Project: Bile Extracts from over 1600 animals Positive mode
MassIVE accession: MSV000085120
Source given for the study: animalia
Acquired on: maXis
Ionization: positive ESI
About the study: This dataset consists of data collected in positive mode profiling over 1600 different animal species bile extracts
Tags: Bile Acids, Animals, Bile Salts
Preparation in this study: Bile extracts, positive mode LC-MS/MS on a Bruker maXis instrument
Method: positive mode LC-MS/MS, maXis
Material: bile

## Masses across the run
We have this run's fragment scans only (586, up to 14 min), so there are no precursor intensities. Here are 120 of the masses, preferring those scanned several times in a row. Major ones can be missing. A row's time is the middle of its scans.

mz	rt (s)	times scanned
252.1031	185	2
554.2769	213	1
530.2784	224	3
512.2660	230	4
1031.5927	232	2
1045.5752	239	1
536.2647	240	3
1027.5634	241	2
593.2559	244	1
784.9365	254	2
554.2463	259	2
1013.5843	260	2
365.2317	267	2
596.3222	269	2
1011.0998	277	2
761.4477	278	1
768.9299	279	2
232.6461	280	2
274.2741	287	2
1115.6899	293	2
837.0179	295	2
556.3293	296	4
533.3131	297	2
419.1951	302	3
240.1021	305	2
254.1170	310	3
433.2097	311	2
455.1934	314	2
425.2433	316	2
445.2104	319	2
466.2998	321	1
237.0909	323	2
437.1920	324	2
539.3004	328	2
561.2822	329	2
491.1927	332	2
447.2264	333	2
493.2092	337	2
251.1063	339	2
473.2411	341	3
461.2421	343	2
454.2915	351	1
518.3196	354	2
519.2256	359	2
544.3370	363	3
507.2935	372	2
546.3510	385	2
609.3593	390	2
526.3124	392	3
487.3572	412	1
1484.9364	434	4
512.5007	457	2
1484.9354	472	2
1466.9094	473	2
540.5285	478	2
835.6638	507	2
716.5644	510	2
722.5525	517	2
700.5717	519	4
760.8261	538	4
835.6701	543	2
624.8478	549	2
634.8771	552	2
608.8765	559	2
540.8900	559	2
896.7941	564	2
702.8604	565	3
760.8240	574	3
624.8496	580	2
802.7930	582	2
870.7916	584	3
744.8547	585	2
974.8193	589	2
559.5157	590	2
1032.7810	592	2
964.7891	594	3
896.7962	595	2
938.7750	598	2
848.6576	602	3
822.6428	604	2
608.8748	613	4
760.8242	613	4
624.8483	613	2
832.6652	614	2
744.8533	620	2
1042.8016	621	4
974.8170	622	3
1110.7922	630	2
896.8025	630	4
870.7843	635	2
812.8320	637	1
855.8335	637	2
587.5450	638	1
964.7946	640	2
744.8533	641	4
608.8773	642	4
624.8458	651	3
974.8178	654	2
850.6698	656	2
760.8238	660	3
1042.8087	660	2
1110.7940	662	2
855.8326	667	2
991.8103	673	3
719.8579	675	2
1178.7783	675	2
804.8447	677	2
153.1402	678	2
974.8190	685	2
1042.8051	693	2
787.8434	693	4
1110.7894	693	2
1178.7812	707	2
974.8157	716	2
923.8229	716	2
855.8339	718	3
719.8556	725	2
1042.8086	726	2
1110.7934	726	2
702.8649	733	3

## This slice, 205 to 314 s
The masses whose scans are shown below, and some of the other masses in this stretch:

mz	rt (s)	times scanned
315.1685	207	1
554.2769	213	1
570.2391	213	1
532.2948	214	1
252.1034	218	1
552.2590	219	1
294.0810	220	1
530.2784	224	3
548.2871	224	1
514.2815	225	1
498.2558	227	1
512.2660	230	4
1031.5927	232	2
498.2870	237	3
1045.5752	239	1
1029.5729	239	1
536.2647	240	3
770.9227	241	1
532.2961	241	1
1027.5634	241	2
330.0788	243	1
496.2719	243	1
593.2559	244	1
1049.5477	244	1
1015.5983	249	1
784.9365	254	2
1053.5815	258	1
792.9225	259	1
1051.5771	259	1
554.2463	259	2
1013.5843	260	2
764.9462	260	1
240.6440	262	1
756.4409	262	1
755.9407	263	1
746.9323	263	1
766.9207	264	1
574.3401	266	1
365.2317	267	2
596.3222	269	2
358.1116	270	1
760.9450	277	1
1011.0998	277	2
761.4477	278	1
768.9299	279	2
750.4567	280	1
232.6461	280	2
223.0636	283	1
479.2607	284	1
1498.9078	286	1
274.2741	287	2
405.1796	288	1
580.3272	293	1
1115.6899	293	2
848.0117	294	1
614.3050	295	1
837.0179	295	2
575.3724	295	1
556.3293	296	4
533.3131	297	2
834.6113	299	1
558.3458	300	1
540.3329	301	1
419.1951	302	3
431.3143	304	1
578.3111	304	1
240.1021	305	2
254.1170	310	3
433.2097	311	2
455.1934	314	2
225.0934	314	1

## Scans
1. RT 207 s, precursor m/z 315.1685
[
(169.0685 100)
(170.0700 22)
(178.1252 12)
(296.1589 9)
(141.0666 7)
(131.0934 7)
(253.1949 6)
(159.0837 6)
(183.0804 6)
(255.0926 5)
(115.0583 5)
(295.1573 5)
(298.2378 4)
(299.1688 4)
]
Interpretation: Tentative composition C16H24N2NaO3+. Another ion of the same compound would help confirm this. Some main peaks are unassigned, so the spectrum may be mixed.

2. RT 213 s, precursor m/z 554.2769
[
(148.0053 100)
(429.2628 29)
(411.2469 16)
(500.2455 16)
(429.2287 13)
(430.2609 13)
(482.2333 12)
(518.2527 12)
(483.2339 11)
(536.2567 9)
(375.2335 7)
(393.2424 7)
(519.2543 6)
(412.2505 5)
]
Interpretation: C26H45NNaO8S+; most likely C26H45NO8S as [M+Na]+. No structure assigned. Estimated probability 0.92.
Ranked candidates for C26H45NO8S [M+Na]+: 8% CC(CCC(=O)NCCS(=O)(=O)O)C1CCC2C3C(O)C(O)C4CC(O)CCC4(C)C3CC(O)C12C (in silico) | 4% CC(CCC(=O)NCCS(=O)(=O)O)C1CCC2C3C(O)CC4C(O)C(O)CCC4(C)C3CC(O)C12C | 88% something else
Fragment ions: 148.0053 = C4H6NO3S+ | 483.2339 = C23H40NaO7S+

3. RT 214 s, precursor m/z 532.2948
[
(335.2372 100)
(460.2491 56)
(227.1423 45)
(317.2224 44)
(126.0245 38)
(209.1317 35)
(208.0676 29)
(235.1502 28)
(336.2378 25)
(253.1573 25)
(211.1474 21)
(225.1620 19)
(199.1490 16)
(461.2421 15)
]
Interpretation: Appears at about the same time as scan 2, and together they fit one molecule, C26H45NO8S, as [M+Na]+ there and [M+H]+ here. So this ion is probably C26H46NO8S+.
Ranked candidates for C26H45NO8S [M+H]+: 4% CC(CCC(=O)NCCS(=O)(=O)O)C1CCC2(O)C3C(O)CC4CC(O)CC(O)C4(C)C3CCC12C | 3% CC(CCC(=O)NCCS(=O)(=O)O)C1CCC2C3C(O)C(O)C4CC(O)CCC4(C)C3CC(O)C12C (in silico) | 3% CC(CCC(=O)NCCS(=O)(=O)O)C1CCC2C3C(O)CC4CC(O)CC(O)C4(C)C3CC(O)C12C (in silico) | 90% something else
Fragment ions: 199.1490 = C15H19+ | 209.1317 = C16H17+ | 211.1474 = C16H19+ | 225.1620 = C17H21+ | 227.1423 = C16H19O+ | 235.1502 = C15H23S+ | 253.1573 = C18H21O+ | 460.2491 = C26H38NO4S+

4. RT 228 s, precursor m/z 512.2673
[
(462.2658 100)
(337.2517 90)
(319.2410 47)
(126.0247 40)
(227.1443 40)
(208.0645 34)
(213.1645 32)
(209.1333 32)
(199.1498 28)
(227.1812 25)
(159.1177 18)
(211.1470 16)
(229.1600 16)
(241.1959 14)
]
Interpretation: Tentative composition C26H42NO7S+. Estimated probability 0.59.
Fragment ions: 159.1177 = C12H15+ | 199.1498 = C12H23S+ | 208.0645 = C7H14NO4S+ | 209.1333 = C16H17+ | 211.1470 = C16H19+ | 213.1645 = C16H21+ | 319.2410 = C24H31+ | 337.2517 = C24H33O+

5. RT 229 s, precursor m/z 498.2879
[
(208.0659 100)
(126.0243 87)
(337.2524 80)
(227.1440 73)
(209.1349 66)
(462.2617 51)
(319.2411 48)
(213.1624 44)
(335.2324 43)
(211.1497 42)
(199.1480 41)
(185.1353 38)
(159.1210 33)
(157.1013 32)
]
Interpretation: The ion is C26H44NO6S+. Estimated probability 0.99.
Fragment ions: 157.1013 = C12H13+ | 159.1210 = C9H19S+ | 185.1353 = C11H21S+ | 199.1480 = C15H19+ | 209.1349 = C13H21S+ | 213.1624 = C16H21+ | 319.2411 = C24H31+

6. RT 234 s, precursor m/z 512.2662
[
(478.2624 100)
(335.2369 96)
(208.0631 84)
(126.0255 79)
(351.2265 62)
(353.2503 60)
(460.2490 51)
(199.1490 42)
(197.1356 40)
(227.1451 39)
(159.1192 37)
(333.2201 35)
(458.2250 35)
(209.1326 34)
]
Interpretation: C26H42NO7S+; most likely C26H41NO7S as [M+H]+. No structure assigned. This scan alone may not settle the call. Estimated probability 0.73.
Ranked candidates for C26H41NO7S [M+H]+: 10% CC(CCC(=O)NCCS(=O)(=O)O)C1CCC2C3C(=O)CC4CC(O)CCC4(C)C3CC(=O)C12C (in silico) | 90% something else
Fragment ions: 159.1192 = C9H19S+ | 197.1356 = C12H21S+ | 199.1490 = C15H19+ | 208.0631 = C7H14NO4S+ | 209.1326 = C16H17+ | 227.1451 = C13H23OS+ | 333.2201 = C24H29O+

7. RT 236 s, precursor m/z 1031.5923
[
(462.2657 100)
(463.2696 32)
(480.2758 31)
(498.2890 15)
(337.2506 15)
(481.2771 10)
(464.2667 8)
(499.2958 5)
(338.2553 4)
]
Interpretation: The ion is C52H91N2O14S2+. Estimated probability 1.00.

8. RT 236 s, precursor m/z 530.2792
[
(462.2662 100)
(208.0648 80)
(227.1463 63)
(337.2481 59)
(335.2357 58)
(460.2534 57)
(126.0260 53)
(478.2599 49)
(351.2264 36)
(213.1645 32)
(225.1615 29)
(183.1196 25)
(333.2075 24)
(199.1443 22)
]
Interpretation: Tentative composition C26H44NO8S+. Estimated probability 0.80. Likely class: Steroids and steroid derivatives.
Fragment ions: 183.1196 = C11H19S+ | 208.0648 = C7H14NO4S+ | 213.1645 = C16H21+ | 225.1615 = C17H21+ | 227.1463 = C13H23OS+ | 335.2357 = C24H31O+

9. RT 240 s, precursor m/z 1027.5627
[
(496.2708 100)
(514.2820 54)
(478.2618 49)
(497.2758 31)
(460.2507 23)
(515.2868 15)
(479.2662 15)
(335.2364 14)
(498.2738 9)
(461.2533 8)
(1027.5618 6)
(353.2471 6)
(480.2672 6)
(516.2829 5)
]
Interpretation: The ion is C52H87N2O14S2+. Estimated probability 0.99.

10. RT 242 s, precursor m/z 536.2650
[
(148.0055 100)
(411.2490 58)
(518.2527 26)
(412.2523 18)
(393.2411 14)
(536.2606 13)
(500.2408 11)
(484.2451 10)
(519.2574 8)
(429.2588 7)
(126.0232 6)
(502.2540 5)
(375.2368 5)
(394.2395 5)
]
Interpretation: [M+Na]+ of C26H43NO7S; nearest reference CC(CCC(=O)NCCS(=O)(=O)O)C1CCC2C3C(O)CC4CC(=O)CCC4(C)C3CC(O)C12C, or a close isomer.
Fragment ions: 126.0232 = C2H8NO3S+ | 148.0055 = C4H6NO3S+ | 411.2490 = C24H36NaO4+ | 518.2527 = C26H41NNaO6S+ | 536.2606 = C26H43NNaO7S+ precursor

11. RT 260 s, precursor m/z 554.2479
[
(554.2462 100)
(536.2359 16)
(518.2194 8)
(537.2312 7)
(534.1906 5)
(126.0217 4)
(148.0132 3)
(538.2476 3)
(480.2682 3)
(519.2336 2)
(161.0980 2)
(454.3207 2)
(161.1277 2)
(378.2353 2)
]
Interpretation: Tentative composition C29H36N3O8+. This scan alone may not settle the call.

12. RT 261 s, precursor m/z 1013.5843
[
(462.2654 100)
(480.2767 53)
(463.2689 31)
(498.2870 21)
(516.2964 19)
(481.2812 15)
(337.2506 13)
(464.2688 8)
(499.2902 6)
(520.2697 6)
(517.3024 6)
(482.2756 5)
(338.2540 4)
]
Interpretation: Tentative composition C52H89N2O13S2+. Another ion of the same compound would help confirm this. Estimated probability 0.86.

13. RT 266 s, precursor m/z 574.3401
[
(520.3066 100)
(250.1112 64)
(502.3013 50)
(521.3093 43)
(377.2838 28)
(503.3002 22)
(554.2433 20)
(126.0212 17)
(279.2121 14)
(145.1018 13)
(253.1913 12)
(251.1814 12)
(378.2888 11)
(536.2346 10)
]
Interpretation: C29H52NO8S+; most likely C29H51NO8S as [M+H]+. No structure assigned. Estimated probability 0.93. Likely class: Steroids and steroid derivatives.
Fragment ions: 126.0212 = C2H8NO3S+ | 145.1018 = C11H13+ | 250.1112 = C10H20NO4S+ | 502.3013 = C29H44NO4S+ | 503.3002 = C26H47O7S+ | 520.3066 = C29H46NO5S+

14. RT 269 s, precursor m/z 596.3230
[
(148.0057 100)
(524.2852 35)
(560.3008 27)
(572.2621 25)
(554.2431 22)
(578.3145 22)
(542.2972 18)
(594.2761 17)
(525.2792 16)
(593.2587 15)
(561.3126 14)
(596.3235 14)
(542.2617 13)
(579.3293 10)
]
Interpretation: Appears at about the same time as scan 13, and the two masses fit one molecule, C29H51NO8S, as [M+H]+ there and [M+Na]+ here. [M+Na]+ of C29H51NO8S; a weak lead is CC(CCC(O)C(C)C(=O)NCCS(=O)(=O)O)C1CCC2C3C(O)CC4CC(O)CCC4(C)C3CC(O)C12C or something close to it. Estimated probability 0.59.
Ranked candidates for C29H51NO8S [M+Na]+: 15% CC(CCC(O)C(C)C(=O)NCCS(=O)(=O)O)C1CCC2C3C(O)CC4CC(O)CCC4(C)C3CC(O)C12C | 85% something else
Fragment ions: 148.0057 = C4H6NO3S+ | 578.3145 = C29H49NNaO7S+ | 596.3235 = C29H51NNaO8S+ precursor

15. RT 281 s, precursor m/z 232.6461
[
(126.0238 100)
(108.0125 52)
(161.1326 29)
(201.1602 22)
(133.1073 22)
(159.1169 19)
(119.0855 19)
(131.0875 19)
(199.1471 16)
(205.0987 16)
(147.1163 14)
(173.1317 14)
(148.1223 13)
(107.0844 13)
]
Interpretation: Unassigned.

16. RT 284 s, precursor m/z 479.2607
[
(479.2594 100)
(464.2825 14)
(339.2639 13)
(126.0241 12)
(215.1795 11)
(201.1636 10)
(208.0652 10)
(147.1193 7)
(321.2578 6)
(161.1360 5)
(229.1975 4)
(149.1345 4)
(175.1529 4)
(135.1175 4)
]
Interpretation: Tentative composition C26H40NO5S+. The selected precursor is its M+1 isotope peak. Estimated probability 0.63.

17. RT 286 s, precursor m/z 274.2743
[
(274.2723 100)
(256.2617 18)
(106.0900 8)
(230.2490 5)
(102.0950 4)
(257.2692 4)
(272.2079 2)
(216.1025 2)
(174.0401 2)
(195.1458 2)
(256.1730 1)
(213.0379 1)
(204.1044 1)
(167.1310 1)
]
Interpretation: Tentative composition C16H36NO2+. Estimated probability 0.84.
Ranked candidates: 28% Palmitic acid, CCCCCCCCCCCCCCCC(=O)O as [M+NH4]+ | 5% Lauryldiethanolamine, CCCCCCCCCCCCN(CCO)CCO as [M+H]+ | 67% something else
Fragment ions: 230.2490 = C14H32NO+ | 256.2617 = C16H34NO+ | 274.2723 = C16H36NO2+ precursor

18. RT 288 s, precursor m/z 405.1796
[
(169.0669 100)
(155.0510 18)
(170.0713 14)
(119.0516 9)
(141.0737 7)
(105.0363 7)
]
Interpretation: Tentative composition C22H26N2NaO4+. Another ion of the same compound would help confirm this. Some main peaks are unassigned, so the spectrum may be mixed.

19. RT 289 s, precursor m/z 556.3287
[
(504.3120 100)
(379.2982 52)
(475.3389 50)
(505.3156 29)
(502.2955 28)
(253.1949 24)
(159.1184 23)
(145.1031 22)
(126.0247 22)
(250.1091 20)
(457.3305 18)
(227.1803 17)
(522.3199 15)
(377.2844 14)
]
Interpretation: The ion is C29H50NO7S+. Estimated probability 0.95. Likely class: Steroids and steroid derivatives.
Fragment ions: 145.1031 = C8H17S+ | 159.1184 = C9H19S+ | 253.1949 = C19H25+ | 379.2982 = C27H39O+ | 475.3389 = C29H47O5+ | 502.2955 = C29H44NO4S+

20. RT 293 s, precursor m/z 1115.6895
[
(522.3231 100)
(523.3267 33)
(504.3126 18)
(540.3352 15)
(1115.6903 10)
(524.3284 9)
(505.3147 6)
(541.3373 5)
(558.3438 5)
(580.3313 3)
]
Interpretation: The ion is C58H103N2O14S2+. Some main peaks are unassigned, so the spectrum may be mixed.

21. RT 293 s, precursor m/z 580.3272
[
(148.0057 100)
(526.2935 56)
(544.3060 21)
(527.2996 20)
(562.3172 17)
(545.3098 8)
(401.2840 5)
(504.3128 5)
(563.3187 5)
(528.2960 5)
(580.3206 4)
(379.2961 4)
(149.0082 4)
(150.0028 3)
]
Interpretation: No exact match. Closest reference: (((3a,7a,14a)-3,7,14-trihydroxy-24-oxocholan-24-yl)amino)ethanesulfonic acid, CC(CCC(=O)NCCS(=O)(=O)O)C1CCC2(O)C3C(O)CC4CC(O)CCC4(C)C3CCC12C ([M+Na]+ 538.2809), shifted by +42.0470 (+C3H6). 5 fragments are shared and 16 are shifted. Likely C29H51NO7S, observed as [M+Na]+. The formula is firmer than the structure.
Fragment ions: 148.0057 = C4H6NO3S+ | 150.0028 = C3H4NO6+ | 562.3172 = C29H49NNaO6S+ | 580.3206 = C29H51NNaO7S+ precursor

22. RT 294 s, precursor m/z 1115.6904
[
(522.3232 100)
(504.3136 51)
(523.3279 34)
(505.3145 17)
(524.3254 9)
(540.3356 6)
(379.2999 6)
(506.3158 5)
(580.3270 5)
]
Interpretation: The ion is C58H103N2O14S2+. Some main peaks are unassigned, so the spectrum may be mixed.

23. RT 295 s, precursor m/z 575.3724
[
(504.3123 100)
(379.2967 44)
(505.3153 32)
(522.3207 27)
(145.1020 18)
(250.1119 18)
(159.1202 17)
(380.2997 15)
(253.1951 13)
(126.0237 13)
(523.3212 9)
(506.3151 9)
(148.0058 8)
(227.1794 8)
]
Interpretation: Elutes with scan 21, and together they fit one molecule, C29H51NO7S, as [M+Na]+ there and [M+NH4]+ here. So this ion is probably C29H55N2O7S+.
Ranked candidates for C29H51NO7S [M+NH4]+: 47% CC(CCCC(C)C1CCC2C3C(O)CC4CC(O)CCC4(C)C3CC(O)C12C)C(=O)NCCS(=O)(=O)O | 53% something else
Fragment ions: 145.1020 = C11H13+ | 148.0058 = C4H6NO3S+ | 159.1202 = C9H19S+ | 227.1794 = C17H23+ | 250.1119 = C10H20NO4S+ | 253.1951 = C19H25+ | 504.3123 = C29H46NO4S+ | 522.3207 = C29H48NO5S+

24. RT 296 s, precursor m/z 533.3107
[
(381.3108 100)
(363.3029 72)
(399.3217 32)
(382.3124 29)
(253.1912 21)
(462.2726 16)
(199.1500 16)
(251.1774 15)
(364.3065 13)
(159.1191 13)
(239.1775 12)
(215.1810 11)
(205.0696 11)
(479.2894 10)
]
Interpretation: The ion is C27H49O8S+. Some main peaks are unassigned, so the spectrum may be mixed.

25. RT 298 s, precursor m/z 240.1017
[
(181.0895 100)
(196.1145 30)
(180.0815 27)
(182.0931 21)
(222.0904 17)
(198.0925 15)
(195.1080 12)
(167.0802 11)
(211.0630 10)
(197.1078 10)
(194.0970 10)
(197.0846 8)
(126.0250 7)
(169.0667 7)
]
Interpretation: C15H14NO2+; most likely C15H13NO2 as [M+H]+. No structure assigned. Estimated probability 0.84.
Ranked candidates for C15H13NO2 [M+H]+: 35% Hydroxyacetylaminofluorene, CC(=O)N(O)c1ccc2c(c1)Cc1ccccc1-2 | 65% something else
Fragment ions: 180.0815 = C13H10N+ | 194.0970 = C14H12N+ | 198.0925 = C13H12NO+ | 222.0904 = C15H12NO+

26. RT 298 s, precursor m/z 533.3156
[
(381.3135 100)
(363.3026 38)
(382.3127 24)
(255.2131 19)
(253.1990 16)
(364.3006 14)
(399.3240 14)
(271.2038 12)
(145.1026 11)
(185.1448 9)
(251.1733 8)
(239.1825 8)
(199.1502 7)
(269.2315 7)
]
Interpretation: The ion is C27H49O8S+. Some main peaks are unassigned, so the spectrum may be mixed.

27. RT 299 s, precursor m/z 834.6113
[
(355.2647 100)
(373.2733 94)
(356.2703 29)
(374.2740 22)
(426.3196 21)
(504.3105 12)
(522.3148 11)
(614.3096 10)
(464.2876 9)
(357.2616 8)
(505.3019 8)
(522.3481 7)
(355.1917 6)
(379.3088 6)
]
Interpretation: Tentative composition C48H84NO10+. Estimated probability 0.56.
Fragment ions: 355.1917 = C22H27O4+ | 355.2647 = C24H35O2+ | 357.2616 = C20H37O5+ | 373.2733 = C24H37O3+ | 426.3196 = C24H44NO5+ | 464.2876 = C22H42NO9+ | 505.3019 = C25H45O10+

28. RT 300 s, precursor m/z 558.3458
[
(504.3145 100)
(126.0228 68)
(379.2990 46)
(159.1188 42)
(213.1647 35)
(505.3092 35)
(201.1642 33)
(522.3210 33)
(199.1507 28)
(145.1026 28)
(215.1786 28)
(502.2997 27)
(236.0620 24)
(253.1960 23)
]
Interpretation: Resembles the [M+H-H2O]+ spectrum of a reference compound (CC(CCC(O)C(C)C(=O)NCCS(=O)(=O)O)C1CCC2C3C(O)CC4CC(O)CCC4(C)C3CC(O)C12C, m/z 556.3303); the precursor differs by +H2. 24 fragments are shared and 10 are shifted. That gives C29H52NO7S+. The scaffold is a hypothesis.
Fragment ions: 126.0228 = C2H8NO3S+ | 159.1188 = C9H19S+ | 199.1507 = C12H23S+ | 201.1642 = C15H21+ | 215.1786 = C16H23+ | 504.3145 = C29H46NO4S+ | 522.3210 = C29H48NO5S+

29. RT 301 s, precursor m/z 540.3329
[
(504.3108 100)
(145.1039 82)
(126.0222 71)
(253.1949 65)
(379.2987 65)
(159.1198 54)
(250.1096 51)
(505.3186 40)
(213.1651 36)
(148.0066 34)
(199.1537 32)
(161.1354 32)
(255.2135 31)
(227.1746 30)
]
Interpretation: The ion is C29H50NO6S+. Estimated probability 0.99. Likely class: Steroids and steroid derivatives.
Ranked candidates for C29H51NO7S [M+H-H2O]+: 26% CC(CCCC(C)C1CCC2C3C(O)CC4CC(O)CCC4(C)C3CC(O)C12C)C(=O)NCCS(=O)(=O)O | 74% something else
Fragment ions: 126.0222 = C2H8NO3S+ | 145.1039 = C8H17S+ | 148.0066 = C4H6NO3S+ | 159.1198 = C9H19S+ | 161.1354 = C9H21S+ | 250.1096 = C10H20NO4S+ | 253.1949 = C19H25+ | 255.2135 = C16H31S+ | 504.3108 = C29H46NO4S+

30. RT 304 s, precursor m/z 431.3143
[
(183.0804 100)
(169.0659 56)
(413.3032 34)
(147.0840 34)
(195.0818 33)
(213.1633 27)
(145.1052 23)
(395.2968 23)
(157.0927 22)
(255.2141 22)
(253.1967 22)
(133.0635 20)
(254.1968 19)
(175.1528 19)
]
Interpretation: The ion is C27H43O4+. Estimated probability 0.98.
Fragment ions: 133.0635 = C9H9O+ | 169.0659 = C12H9O+ | 183.0804 = C13H11O+ | 195.0818 = C14H11O+ | 213.1633 = C16H21+ | 253.1967 = C19H25+ | 395.2968 = C27H39O2+ | 413.3032 = C27H41O3+

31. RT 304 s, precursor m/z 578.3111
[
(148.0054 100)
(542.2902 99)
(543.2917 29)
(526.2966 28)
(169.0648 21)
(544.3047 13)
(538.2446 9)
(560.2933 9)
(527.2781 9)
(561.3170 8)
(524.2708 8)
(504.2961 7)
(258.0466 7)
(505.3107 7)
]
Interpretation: C29H49NNaO7S+; most likely C29H49NO7S as [M+Na]+. No structure assigned. Estimated probability 0.93. Likely class: Steroids and steroid derivatives.
Fragment ions: 148.0054 = C4H6NO3S+

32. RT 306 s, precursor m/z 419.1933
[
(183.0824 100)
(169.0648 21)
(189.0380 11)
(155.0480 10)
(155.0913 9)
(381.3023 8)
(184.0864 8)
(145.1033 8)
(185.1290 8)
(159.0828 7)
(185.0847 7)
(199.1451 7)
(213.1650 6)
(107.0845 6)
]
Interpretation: Best formula C23H25F3N2O2 as [M+H]+; not identified further.
Fragment ions: 107.0845 = C8H11+ | 145.1033 = C8H14FO+ | 155.0480 = C11H7O+ | 159.0828 = C8H12FO2+ | 183.0824 = C10H12FO2+ | 185.1290 = C9H17N2O2+ | 199.1451 = C10H19N2O2+

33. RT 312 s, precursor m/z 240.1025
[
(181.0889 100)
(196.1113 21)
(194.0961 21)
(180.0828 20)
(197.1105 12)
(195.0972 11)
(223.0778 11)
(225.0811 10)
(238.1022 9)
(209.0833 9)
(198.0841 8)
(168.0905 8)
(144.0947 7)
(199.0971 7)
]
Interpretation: Tentative composition C15H14NO2+. Estimated probability 0.66.
Ranked candidates for C15H13NO2 [M+H]+: 11% Hydroxyacetylaminofluorene, CC(=O)N(O)c1ccc2c(c1)Cc1ccccc1-2 | 89% something else
Fragment ions: 194.0961 = C14H12N+ | 196.1113 = C14H14N+

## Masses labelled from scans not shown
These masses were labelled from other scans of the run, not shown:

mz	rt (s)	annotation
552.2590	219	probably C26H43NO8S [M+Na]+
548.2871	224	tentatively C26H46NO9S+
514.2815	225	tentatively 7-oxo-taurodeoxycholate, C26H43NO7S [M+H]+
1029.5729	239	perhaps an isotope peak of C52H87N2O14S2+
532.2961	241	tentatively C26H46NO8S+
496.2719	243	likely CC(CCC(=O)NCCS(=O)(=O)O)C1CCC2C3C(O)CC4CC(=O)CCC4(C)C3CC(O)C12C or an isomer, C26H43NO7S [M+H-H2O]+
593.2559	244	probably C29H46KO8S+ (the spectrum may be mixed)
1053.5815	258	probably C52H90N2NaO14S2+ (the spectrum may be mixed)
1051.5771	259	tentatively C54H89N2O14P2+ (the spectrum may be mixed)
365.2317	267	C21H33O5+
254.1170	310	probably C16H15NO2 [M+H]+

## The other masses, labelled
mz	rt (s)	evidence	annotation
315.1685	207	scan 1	tentatively C16H24N2NaO3+ (the spectrum may be mixed)
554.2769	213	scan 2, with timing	probably [M+Na]+ of the molecule that gives 532.2948 (C26H45NO8S)
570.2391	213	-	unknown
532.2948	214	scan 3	probably C26H45NO8S [M+H]+
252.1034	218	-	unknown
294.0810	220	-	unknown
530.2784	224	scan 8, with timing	probably [M+H]+ of the molecule that gives 552.2590 (C26H43NO8S)
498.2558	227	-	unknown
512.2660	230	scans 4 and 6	probably C26H41NO7S [M+H]+
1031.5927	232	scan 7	C52H91N2O14S2+
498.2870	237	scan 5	C26H44NO6S+
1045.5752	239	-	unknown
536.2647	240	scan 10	tentatively CC(CCC(=O)NCCS(=O)(=O)O)C1CCC2C3C(O)CC4CC(=O)CCC4(C)C3CC(O)C12C or an isomer, C26H43NO7S [M+Na]+
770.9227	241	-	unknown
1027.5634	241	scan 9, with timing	probably [2M+H]+ of the molecule that gives 496.2719 (C26H43NO7S)
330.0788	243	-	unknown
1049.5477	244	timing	probably [2M+Na]+ of the molecule that gives 496.2719 (C26H43NO7S)
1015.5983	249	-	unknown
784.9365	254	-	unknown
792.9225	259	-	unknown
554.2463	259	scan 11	tentatively C29H36N3O8+
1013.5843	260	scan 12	tentatively C52H89N2O13S2+
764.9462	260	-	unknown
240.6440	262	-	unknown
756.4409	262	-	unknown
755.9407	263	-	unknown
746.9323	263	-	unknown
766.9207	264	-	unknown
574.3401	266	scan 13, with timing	probably [M+H]+ of the molecule that gives 596.3222 (C29H51NO8S)
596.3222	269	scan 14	tentatively CC(CCC(O)C(C)C(=O)NCCS(=O)(=O)O)C1CCC2C3C(O)CC4CC(O)CCC4(C)C3CC(O)C12C or an isomer, C29H51NO8S [M+Na]+
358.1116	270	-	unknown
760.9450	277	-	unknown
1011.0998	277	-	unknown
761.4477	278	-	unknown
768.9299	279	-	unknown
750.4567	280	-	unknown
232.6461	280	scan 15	unknown
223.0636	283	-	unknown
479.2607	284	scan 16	perhaps an isotope peak of C26H40NO5S+
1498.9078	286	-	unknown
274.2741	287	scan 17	tentatively C16H36NO2+
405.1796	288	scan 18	tentatively C22H26N2NaO4+ (the spectrum may be mixed)
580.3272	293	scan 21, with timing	probably [M+Na]+ of the molecule that gives 575.3724 (C29H51NO7S)
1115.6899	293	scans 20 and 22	probably C58H103N2O14S2+ (the spectrum may be mixed)
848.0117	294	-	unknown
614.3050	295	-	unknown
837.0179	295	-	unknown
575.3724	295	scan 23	probably C29H51NO7S [M+NH4]+
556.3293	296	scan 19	C29H50NO7S+
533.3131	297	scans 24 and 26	probably C27H49O8S+ (the spectrum may be mixed)
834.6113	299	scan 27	tentatively C48H84NO10+
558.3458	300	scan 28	C29H52NO7S+
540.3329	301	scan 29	C29H50NO6S+
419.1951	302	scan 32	probably C23H25F3N2O2 [M+H]+
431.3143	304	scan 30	C27H43O4+
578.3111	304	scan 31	probably C29H49NO7S [M+Na]+
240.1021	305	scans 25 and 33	probably C15H13NO2 [M+H]+
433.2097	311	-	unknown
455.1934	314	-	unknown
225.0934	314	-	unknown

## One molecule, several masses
- At 214 s, 2 masses probably come from one molecule, C26H45NO8S: 532.2948 [M+H]+ and 554.2769 [M+Na]+.
- At 219 s, 2 masses probably come from one molecule, C26H43NO8S: 552.2590 [M+Na]+ and 530.2784 [M+H]+.
- At 243 s, 3 masses probably come from one molecule, likely CC(CCC(=O)NCCS(=O)(=O)O)C1CCC2C3C(O)CC4CC(=O)CCC4(C)C3CC(O)C12C or an isomer (C26H43NO7S): 496.2719 [M+H-H2O]+, 1027.5634 [2M+H]+ and 1049.5477 [2M+Na]+.
- At 269 s, 2 masses probably come from one molecule, tentatively CC(CCC(O)C(C)C(=O)NCCS(=O)(=O)O)C1CCC2C3C(O)CC4CC(O)CCC4(C)C3CC(O)C12C or an isomer (C29H51NO8S): 596.3222 [M+Na]+ and 574.3401 [M+H]+.
- At 295 s, 2 masses probably come from one molecule, C29H51NO7S: 575.3724 [M+NH4]+ and 580.3272 [M+Na]+.